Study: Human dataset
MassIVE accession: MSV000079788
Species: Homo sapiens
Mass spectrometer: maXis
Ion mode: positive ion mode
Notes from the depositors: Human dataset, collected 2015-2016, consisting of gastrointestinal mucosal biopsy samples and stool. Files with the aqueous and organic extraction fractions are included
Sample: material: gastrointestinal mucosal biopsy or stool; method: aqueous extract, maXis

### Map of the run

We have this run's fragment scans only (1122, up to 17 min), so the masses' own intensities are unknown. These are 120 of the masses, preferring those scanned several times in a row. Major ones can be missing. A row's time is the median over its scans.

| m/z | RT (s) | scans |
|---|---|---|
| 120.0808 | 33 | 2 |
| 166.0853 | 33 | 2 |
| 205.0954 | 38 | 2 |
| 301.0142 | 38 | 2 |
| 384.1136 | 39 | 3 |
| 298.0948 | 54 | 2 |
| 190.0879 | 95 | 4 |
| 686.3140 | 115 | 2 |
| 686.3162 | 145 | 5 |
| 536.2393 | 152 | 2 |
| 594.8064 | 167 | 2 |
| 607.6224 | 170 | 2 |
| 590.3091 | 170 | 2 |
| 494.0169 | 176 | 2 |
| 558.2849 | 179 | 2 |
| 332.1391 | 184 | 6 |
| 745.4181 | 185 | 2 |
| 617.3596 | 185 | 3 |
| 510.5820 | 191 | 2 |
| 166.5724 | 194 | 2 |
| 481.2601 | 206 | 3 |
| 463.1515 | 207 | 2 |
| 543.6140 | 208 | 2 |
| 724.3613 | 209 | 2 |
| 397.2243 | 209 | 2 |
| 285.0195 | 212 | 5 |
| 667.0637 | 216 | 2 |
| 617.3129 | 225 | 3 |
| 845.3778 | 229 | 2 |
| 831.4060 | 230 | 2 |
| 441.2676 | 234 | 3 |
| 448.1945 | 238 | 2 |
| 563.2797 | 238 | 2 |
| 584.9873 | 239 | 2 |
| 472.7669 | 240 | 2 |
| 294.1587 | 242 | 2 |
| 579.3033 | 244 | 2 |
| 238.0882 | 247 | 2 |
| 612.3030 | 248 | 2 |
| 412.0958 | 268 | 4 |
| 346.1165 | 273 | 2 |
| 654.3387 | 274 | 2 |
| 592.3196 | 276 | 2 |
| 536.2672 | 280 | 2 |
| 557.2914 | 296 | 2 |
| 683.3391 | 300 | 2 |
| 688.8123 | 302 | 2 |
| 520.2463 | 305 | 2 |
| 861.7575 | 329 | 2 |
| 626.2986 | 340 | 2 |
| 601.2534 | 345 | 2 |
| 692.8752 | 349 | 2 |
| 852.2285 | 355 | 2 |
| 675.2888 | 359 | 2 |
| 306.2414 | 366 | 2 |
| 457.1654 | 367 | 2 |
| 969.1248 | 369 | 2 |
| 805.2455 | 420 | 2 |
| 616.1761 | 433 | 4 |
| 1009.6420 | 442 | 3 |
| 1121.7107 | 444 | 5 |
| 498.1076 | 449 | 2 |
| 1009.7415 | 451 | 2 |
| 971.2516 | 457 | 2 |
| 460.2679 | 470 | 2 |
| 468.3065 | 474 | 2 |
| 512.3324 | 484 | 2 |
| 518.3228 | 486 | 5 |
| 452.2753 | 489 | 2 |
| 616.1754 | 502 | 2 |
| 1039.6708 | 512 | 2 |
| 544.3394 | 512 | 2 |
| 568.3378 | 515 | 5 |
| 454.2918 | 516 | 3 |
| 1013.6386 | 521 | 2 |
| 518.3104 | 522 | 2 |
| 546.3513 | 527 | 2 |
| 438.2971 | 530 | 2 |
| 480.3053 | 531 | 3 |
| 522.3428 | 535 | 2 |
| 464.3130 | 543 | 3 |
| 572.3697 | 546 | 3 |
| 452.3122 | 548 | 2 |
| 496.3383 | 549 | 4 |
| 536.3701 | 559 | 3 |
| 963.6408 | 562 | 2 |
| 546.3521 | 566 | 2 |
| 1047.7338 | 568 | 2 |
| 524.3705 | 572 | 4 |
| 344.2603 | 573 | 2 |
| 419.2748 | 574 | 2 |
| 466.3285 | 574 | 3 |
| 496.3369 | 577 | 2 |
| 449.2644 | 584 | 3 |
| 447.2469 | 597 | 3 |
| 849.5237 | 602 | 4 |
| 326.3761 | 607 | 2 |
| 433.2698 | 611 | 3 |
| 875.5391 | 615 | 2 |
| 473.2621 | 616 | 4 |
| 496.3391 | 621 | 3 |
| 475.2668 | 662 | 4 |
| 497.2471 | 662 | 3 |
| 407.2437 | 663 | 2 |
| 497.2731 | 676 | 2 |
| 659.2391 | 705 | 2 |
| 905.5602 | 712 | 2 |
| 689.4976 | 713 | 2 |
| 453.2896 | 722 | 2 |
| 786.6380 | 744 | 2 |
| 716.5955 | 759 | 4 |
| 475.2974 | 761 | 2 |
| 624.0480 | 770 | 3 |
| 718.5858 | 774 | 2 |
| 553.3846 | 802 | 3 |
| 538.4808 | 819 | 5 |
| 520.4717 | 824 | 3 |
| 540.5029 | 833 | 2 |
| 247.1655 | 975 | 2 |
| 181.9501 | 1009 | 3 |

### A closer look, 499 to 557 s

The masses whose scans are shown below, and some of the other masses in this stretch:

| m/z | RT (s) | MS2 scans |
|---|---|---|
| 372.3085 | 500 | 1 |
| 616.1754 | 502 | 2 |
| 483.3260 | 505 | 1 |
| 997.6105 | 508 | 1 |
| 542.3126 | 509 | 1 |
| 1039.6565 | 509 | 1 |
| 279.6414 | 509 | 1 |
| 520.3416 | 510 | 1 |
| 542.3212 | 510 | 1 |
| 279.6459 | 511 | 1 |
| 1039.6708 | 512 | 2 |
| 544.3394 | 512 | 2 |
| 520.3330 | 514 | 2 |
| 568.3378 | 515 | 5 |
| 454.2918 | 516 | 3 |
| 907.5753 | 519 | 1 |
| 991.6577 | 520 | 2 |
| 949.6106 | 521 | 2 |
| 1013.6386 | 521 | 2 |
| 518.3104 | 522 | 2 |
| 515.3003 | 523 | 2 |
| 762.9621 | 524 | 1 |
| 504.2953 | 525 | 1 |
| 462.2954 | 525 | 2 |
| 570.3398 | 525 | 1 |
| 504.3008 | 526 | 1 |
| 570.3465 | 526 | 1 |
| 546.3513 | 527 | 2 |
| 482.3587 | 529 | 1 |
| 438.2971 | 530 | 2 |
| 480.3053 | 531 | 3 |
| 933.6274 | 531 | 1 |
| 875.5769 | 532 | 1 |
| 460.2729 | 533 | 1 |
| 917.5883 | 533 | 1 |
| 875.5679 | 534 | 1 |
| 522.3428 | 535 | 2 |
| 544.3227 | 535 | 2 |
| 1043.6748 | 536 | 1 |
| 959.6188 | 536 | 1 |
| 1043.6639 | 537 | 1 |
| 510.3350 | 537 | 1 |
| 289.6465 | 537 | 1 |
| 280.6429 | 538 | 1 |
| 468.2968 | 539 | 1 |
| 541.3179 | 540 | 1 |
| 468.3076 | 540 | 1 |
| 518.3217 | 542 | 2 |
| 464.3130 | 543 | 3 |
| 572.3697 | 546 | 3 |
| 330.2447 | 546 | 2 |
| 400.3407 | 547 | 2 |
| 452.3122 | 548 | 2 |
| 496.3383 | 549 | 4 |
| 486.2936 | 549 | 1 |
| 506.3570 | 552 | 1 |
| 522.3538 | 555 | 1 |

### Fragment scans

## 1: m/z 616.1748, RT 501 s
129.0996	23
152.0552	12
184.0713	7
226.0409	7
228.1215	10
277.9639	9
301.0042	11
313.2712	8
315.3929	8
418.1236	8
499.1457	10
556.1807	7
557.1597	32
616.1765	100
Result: No formula scored well. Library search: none.

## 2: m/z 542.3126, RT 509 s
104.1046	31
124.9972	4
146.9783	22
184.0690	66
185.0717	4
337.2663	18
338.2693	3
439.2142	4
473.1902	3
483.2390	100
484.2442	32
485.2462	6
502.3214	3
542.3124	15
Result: Losses from the precursor: C3H9N to 483.2390. Composition C26H50NNaO7P+; not identified further.

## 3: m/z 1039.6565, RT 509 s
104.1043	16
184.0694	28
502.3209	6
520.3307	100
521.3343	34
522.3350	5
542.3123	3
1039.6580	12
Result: Best ion formula, uncertain: C52H101N2O14P2+. This ion alone may not settle the call. Much of the strong signal is not assigned to this ion.

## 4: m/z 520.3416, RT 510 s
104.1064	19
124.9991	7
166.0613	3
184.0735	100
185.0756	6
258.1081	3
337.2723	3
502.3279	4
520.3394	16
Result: Assigned ions: 124.9991 C2H6O4P+, 104.1064 C5H14NO+. Composition C26H51NO7P+; not identified further. Confidence 1.00. Likely class: Glycerophospholipids.

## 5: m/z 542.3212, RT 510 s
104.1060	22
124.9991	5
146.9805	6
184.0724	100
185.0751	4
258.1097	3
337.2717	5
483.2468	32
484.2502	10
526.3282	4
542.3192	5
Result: Losses from the precursor: C3H9N to 483.2468. Assigned product ions: 483.2468 C23H41NaO7P+, 146.9805 C2H5NaO4P+, 104.1060 C5H14NO+. Best ion formula, uncertain: C26H50NNaO7P+. Confidence 0.87. Likely class: Glycerophospholipids.

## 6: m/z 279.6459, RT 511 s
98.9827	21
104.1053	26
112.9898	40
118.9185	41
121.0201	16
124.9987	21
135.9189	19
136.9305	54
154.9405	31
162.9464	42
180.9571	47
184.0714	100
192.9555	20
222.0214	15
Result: No formula scored well. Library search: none.

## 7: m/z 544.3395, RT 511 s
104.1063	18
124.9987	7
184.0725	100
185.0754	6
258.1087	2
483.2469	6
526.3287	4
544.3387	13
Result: lysophosphatidylcholine; LPC 20:4; C28H50NO7P; [M+H]+. Double-bond position and branching are not determined.

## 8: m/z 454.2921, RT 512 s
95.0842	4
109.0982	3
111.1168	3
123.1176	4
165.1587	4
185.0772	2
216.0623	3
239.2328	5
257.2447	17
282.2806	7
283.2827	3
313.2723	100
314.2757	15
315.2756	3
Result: Assigned product ions: 313.2723 C19H37O3+, 257.2447 C16H33O2+, 239.2328 C16H31O+, 95.0842 C7H11+. Fragments are those of a lysophosphatidylethanolamine. Mass fits LPE 16:0, C21H44NO7P, as [M+H]+.

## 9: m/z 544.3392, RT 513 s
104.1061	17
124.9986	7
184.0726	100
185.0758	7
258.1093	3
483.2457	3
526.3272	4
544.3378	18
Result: Assigned product ions: 124.9986 C2H6O4P+, 104.1061 C5H14NO+. Level 3: LPC 20:4 | C28H50NO7P | [M+H]+. The chain is known only by its carbons and double bonds.

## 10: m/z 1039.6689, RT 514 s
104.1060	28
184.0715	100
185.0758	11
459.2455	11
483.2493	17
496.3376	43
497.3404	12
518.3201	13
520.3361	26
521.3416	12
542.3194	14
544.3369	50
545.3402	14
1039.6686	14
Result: Tentatively the lipid LPC 18:2 (C26H50NO7P, [2M+H]+). This ion alone may not settle the call. Confidence 0.51.

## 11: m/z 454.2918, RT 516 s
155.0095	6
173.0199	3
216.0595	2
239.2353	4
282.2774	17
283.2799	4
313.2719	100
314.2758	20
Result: Assigned ions: 313.2719 C19H37O3+, 282.2774 C18H36NO+, 239.2353 C16H31O+, 155.0095 C3H8O5P+. Fragments are those of a lysophosphatidylethanolamine. Mass fits LPE 16:0, C21H44NO7P, as [M+H]+.

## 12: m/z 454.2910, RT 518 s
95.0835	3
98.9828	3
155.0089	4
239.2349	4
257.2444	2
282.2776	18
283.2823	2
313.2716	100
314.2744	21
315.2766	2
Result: Peaks explained: 313.2716 C19H37O3+, 282.2776 C18H36NO+, 155.0089 C3H8O5P+. LPE 16:0, C21H44NO7P, [M+H]+; lysophosphatidylethanolamine by its class-specific fragments.

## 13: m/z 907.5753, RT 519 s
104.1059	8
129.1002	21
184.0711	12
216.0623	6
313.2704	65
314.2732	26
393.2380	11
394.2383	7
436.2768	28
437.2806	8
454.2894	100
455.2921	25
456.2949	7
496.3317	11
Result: Elutes with scan 8, and the two masses fit one molecule, C21H44NO7P, as [M+H]+ there and [2M+H]+ here. The ion is then C42H89N2O14P2+.

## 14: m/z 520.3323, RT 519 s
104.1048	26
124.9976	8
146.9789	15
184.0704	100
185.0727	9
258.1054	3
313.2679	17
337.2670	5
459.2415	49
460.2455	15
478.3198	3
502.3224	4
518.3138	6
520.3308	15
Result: Fragments: 184.0704 C5H15NO4P+, 104.1048 C5H14NO+. Ion C26H51NO7P+, likely [M+H]+ of C26H50NO7P; structure open. Confidence 0.98. Likely class: Glycerophospholipids.

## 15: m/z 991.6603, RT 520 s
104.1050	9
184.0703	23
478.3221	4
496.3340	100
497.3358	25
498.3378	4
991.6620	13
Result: Assigned product ions: 184.0703 C5H15NO4P+, 104.1050 C5H14NO+. Composition C48H101N2O14P2+; not identified further. Confidence 0.98. Likely class: Glycerophospholipids.

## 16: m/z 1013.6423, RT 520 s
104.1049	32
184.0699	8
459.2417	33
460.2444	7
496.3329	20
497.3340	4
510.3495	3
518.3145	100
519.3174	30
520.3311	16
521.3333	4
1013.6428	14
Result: Composition C48H100N2NaO14P2+; not identified further. Confidence 0.99. Likely class: Glycerophospholipids.

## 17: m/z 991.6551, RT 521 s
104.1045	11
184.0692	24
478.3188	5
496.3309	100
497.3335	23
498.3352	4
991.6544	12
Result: Composition C48H101N2O14P2+; not identified further. Confidence 0.98. Likely class: Glycerophospholipids.

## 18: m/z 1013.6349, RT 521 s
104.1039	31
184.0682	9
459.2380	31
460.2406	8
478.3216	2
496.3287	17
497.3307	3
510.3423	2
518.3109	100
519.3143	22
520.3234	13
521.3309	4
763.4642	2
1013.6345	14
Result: Level 3: C27H45NO7 | [2M+Na]+ | Ser-CA or isomer | CC(CCC(=O)NC(CO)C(=O)O)C1CCC2C3C(O)CC4CC(O)CCC4(C)C3CC(O)C12C Alternative with the same formula: Ser-aMCA (CC(CCC(=O)NC(CO)C(=O)O)C1CCC2C3C(O)C(O)C4CC(O)CCC4(C)C3CCC12C). Compound class: Lipids and lipid-like molecules > Steroids and steroid derivatives.

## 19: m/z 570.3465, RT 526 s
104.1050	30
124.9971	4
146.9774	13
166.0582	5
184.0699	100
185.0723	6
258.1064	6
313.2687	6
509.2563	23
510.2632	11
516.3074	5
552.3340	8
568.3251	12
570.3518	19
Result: Fragment formulas: 516.3074 C26H47NO7P+, 313.2687 C19H37O3+, 258.1064 C8H21NO6P+, 104.1050 C5H14NO+. Likely the lipid LPC 22:5 (C30H52NO7P, [M+H]+). Confidence 0.83.

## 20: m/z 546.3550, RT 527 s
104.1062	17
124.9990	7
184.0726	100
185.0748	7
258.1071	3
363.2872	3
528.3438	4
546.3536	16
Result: Peaks explained: 124.9990 C2H6O4P+, 104.1062 C5H14NO+. Lipid: LPC 20:3 (C28H52NO7P, [M+H]+).

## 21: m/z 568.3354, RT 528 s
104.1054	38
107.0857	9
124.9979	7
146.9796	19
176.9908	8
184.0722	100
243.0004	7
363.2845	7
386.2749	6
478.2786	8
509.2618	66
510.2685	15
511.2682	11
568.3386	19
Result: Composition C28H52NNaO7P+; not identified further. Confidence 0.98. Likely class: Glycerophospholipids. This ion alone may not settle the call.

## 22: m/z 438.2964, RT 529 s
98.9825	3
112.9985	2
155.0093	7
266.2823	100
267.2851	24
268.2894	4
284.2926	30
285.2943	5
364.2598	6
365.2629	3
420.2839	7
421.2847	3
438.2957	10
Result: Fragments: 420.2839 C21H43NO5P+, 284.2926 C18H38NO+, 266.2823 C18H36N+. C21H44NO6P, [M+H]+: LPE O-16:1 or an isomer (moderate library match). Double-bond position and branching are not determined. Belongs to ether lysophosphatidylethanolamine.

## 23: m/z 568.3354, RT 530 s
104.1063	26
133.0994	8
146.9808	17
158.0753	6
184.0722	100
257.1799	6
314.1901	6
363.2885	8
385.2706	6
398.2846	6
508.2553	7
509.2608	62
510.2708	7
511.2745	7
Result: Composition C28H52NNaO7P+; not identified further. Confidence 0.95. Likely class: Glycerophospholipids. This ion alone may not settle the call.

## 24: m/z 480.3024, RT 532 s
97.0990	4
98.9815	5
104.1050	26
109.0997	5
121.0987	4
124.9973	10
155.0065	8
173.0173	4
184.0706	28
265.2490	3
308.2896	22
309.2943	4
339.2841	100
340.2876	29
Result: Peaks explained: 339.2841 C21H39O3+, 308.2896 C20H38NO+, 184.0706 C5H15NO4P+, 104.1050 C5H14NO+. Composition C23H47NO7P+; not identified further. Confidence 1.00. Likely class: Glycerophospholipids.

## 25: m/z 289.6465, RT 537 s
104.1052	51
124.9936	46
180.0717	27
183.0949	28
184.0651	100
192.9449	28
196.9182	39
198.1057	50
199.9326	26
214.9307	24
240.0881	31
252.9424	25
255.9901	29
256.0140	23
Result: No formula scored well. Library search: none.

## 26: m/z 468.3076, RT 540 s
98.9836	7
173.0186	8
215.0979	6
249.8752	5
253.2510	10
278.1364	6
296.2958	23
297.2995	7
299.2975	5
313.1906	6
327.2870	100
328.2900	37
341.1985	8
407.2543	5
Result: Fragment formulas: 327.2870 C20H39O3+, 296.2958 C19H38NO+, 253.2510 C17H33O+, 173.0186 C3H10O6P+. Lipid: LPE 17:0 (C22H46NO7P, [M+H]+). The spectrum gives chain length, not branching or attachment site.

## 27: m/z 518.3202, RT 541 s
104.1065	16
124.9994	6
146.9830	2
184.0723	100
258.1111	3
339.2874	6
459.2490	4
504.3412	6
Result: Assigned product ions: 339.2874 C21H39O3+, 184.0723 C5H15NO4P+, 124.9994 C2H6O4P+, 104.1065 C5H14NO+. Ion C26H49NO7P+, likely [M+H]+ of C26H48NO7P; structure open. Confidence 0.86. Likely class: Glycerophospholipids.

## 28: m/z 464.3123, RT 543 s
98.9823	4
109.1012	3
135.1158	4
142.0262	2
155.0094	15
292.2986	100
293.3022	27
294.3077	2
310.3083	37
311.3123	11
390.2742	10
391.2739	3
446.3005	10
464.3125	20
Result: Neutral losses: H2O (water) to 446.3005, C3H6O2 (methyl acetate or propionic acid) to 390.2742. C23H46NO6P, [M+H]+: LPE O-18:2 or an isomer (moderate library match). The chain is known only by its carbons and double bonds. Class: ether lysophosphatidylethanolamine.

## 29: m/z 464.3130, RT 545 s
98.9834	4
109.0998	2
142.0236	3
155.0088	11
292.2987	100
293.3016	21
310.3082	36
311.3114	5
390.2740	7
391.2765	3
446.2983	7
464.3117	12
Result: C23H46NO6P, seen as [M+H]+: LPE O-18:2. Class: ether lysophosphatidylethanolamine.

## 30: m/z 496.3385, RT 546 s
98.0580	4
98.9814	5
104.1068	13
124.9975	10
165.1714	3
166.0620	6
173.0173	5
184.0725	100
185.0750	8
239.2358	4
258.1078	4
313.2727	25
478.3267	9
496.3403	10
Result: Peaks explained: 478.3267 C24H49NO6P+, 313.2727 C19H37O3+, 124.9975 C2H6O4P+, 104.1068 C5H14NO+. [M+H]+ of LPC 16:0, C24H50NO7P (rule-based lipid annotation). Branching and the place of the chain on the backbone are not determined.

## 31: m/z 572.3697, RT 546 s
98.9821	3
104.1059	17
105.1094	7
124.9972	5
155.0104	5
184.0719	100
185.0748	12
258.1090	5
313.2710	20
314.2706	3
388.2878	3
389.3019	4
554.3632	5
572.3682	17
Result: Fragments: 313.2710 C19H37O3+, 184.0719 C5H15NO4P+, 124.9972 C2H6O4P+, 104.1059 C5H14NO+. Lipid: LPC 22:4 (C30H54NO7P, [M+H]+).

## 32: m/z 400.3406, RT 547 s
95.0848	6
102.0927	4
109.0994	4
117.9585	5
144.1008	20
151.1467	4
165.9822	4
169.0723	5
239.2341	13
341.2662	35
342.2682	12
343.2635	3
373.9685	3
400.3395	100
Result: Assigned product ions: 341.2662 C20H37O4+, 144.1008 C7H14NO2+. Composition C23H46NO4+; not identified further. Confidence 0.99. Likely class: Fatty Acyls.

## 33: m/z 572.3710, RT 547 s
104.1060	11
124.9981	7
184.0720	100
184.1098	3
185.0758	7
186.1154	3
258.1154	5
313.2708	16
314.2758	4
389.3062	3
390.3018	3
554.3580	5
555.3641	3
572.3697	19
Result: lysophosphatidylcholine; LPC 22:4; C30H54NO7P; [M+H]+.

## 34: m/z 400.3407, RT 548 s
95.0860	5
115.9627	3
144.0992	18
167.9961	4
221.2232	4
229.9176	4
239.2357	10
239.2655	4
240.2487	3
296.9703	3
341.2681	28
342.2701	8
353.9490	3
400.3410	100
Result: Fragment formulas: 341.2681 C20H37O4+, 239.2357 C16H31O+, 221.2232 C16H29+, 144.0992 C7H14NO2+, 95.0860 C7H11+. Composition C23H46NO4+; not identified further. Confidence 1.00. Likely class: Fatty Acyls.

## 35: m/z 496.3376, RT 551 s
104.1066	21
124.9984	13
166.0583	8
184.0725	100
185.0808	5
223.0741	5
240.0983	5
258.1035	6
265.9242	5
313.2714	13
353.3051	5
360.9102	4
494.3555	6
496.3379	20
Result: Assigned product ions: 353.3051 C22H41O3+, 313.2714 C19H37O3+, 185.0808 C9H13O4+, 124.9984 C2H6O4P+, 104.1066 C5H14NO+. Level 3: LPC 16:0 | C24H50NO7P | [M+H]+.

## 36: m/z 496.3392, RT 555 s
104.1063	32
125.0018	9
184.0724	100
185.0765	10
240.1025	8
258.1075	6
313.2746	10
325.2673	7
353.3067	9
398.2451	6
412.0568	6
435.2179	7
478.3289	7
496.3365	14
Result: Assigned ions: 478.3289 C24H49NO6P+, 398.2451 C21H37NO4P+, 258.1075 C8H21NO6P+, 104.1063 C5H14NO+. Fragments are those of a lysophosphatidylcholine. Mass fits LPC 16:0, C24H50NO7P, as [M+H]+.

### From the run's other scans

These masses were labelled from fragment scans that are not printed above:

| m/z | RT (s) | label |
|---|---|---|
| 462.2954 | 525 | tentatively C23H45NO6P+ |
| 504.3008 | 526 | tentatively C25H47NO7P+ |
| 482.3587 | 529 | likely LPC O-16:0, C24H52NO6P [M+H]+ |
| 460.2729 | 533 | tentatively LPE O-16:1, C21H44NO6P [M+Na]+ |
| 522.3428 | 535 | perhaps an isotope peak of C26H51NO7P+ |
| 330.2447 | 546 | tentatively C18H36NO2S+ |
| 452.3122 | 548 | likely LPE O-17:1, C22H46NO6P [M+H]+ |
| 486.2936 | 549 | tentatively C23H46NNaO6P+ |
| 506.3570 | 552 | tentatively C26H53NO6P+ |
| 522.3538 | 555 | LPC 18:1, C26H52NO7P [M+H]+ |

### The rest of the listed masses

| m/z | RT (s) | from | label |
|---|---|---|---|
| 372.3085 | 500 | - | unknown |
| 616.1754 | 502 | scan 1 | unknown |
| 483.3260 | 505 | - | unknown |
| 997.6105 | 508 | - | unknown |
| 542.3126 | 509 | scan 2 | probably C26H50NNaO7P+ |
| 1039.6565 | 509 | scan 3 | tentatively C52H101N2O14P2+ (the spectrum may be mixed) |
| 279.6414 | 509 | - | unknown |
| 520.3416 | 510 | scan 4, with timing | probably [M+H]+ of the molecule that gives 1039.6708 (tentatively LPC 18:2) |
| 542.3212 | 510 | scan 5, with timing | probably [M+Na]+ of the molecule that gives 1039.6708 (tentatively LPC 18:2) |
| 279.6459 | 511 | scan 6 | unknown |
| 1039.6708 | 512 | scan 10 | tentatively LPC 18:2, C26H50NO7P [2M+H]+ |
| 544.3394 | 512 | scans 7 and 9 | LPC 20:4, C28H50NO7P [M+H]+ |
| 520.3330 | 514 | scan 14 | probably C26H50NO7P [M+H]+ |
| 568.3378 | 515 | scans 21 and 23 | probably C28H52NNaO7P+ |
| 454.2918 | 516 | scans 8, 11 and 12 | LPE 16:0, C21H44NO7P [M+H]+ |
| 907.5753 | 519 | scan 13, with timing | probably [2M+H]+ of the molecule that gives 454.2918 (LPE 16:0) |
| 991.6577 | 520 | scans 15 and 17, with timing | C48H101N2O14P2+, though it may just be [2M+H]+ of the molecule that gives 1013.6386 (tentatively Ser-CA or an isomer) |
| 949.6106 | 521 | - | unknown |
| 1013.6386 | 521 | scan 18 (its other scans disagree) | tentatively Ser-CA or an isomer, C27H45NO7 [2M+Na]+ |
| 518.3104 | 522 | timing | probably [M+Na]+ of the molecule that gives 1013.6386 (tentatively Ser-CA or an isomer) |
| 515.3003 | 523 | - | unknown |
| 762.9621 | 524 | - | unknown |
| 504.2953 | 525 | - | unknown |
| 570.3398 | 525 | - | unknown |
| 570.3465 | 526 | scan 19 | likely LPC 22:5, C30H52NO7P [M+H]+ |
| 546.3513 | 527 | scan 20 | LPC 20:3, C28H52NO7P [M+H]+ |
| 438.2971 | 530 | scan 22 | tentatively LPE O-16:1 or an isomer, C21H44NO6P [M+H]+ |
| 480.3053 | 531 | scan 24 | C23H47NO7P+ |
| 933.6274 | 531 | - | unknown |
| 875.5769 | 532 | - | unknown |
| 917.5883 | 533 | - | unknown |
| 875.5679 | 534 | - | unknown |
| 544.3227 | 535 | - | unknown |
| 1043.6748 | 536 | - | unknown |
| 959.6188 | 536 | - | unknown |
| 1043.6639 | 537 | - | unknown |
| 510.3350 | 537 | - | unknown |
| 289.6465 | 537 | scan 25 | unknown |
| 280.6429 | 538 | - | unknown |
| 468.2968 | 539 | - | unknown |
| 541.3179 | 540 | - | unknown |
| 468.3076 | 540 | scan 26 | LPE 17:0, C22H46NO7P [M+H]+ |
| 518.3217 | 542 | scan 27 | probably C26H48NO7P [M+H]+ |
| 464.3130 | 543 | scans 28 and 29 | putatively LPE O-18:2, C23H46NO6P [M+H]+ |
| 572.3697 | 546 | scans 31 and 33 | LPC 22:4, C30H54NO7P [M+H]+ |
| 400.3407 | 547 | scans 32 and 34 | C23H46NO4+ |
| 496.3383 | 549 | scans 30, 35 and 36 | LPC 16:0, C24H50NO7P [M+H]+ |

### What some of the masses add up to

- At 512 s, 3 masses probably come from one molecule, tentatively LPC 18:2 (C26H50NO7P): 1039.6708 [2M+H]+, 520.3416 [M+H]+ and 542.3212 [M+Na]+.
- At 516 s, 2 masses probably come from one molecule, LPE 16:0 (C21H44NO7P): 454.2918 [M+H]+ and 907.5753 [2M+H]+.
- At 521 s, 2 masses probably come from one molecule, tentatively Ser-CA or an isomer (C27H45NO7): 1013.6386 [2M+Na]+ and 518.3104 [M+Na]+.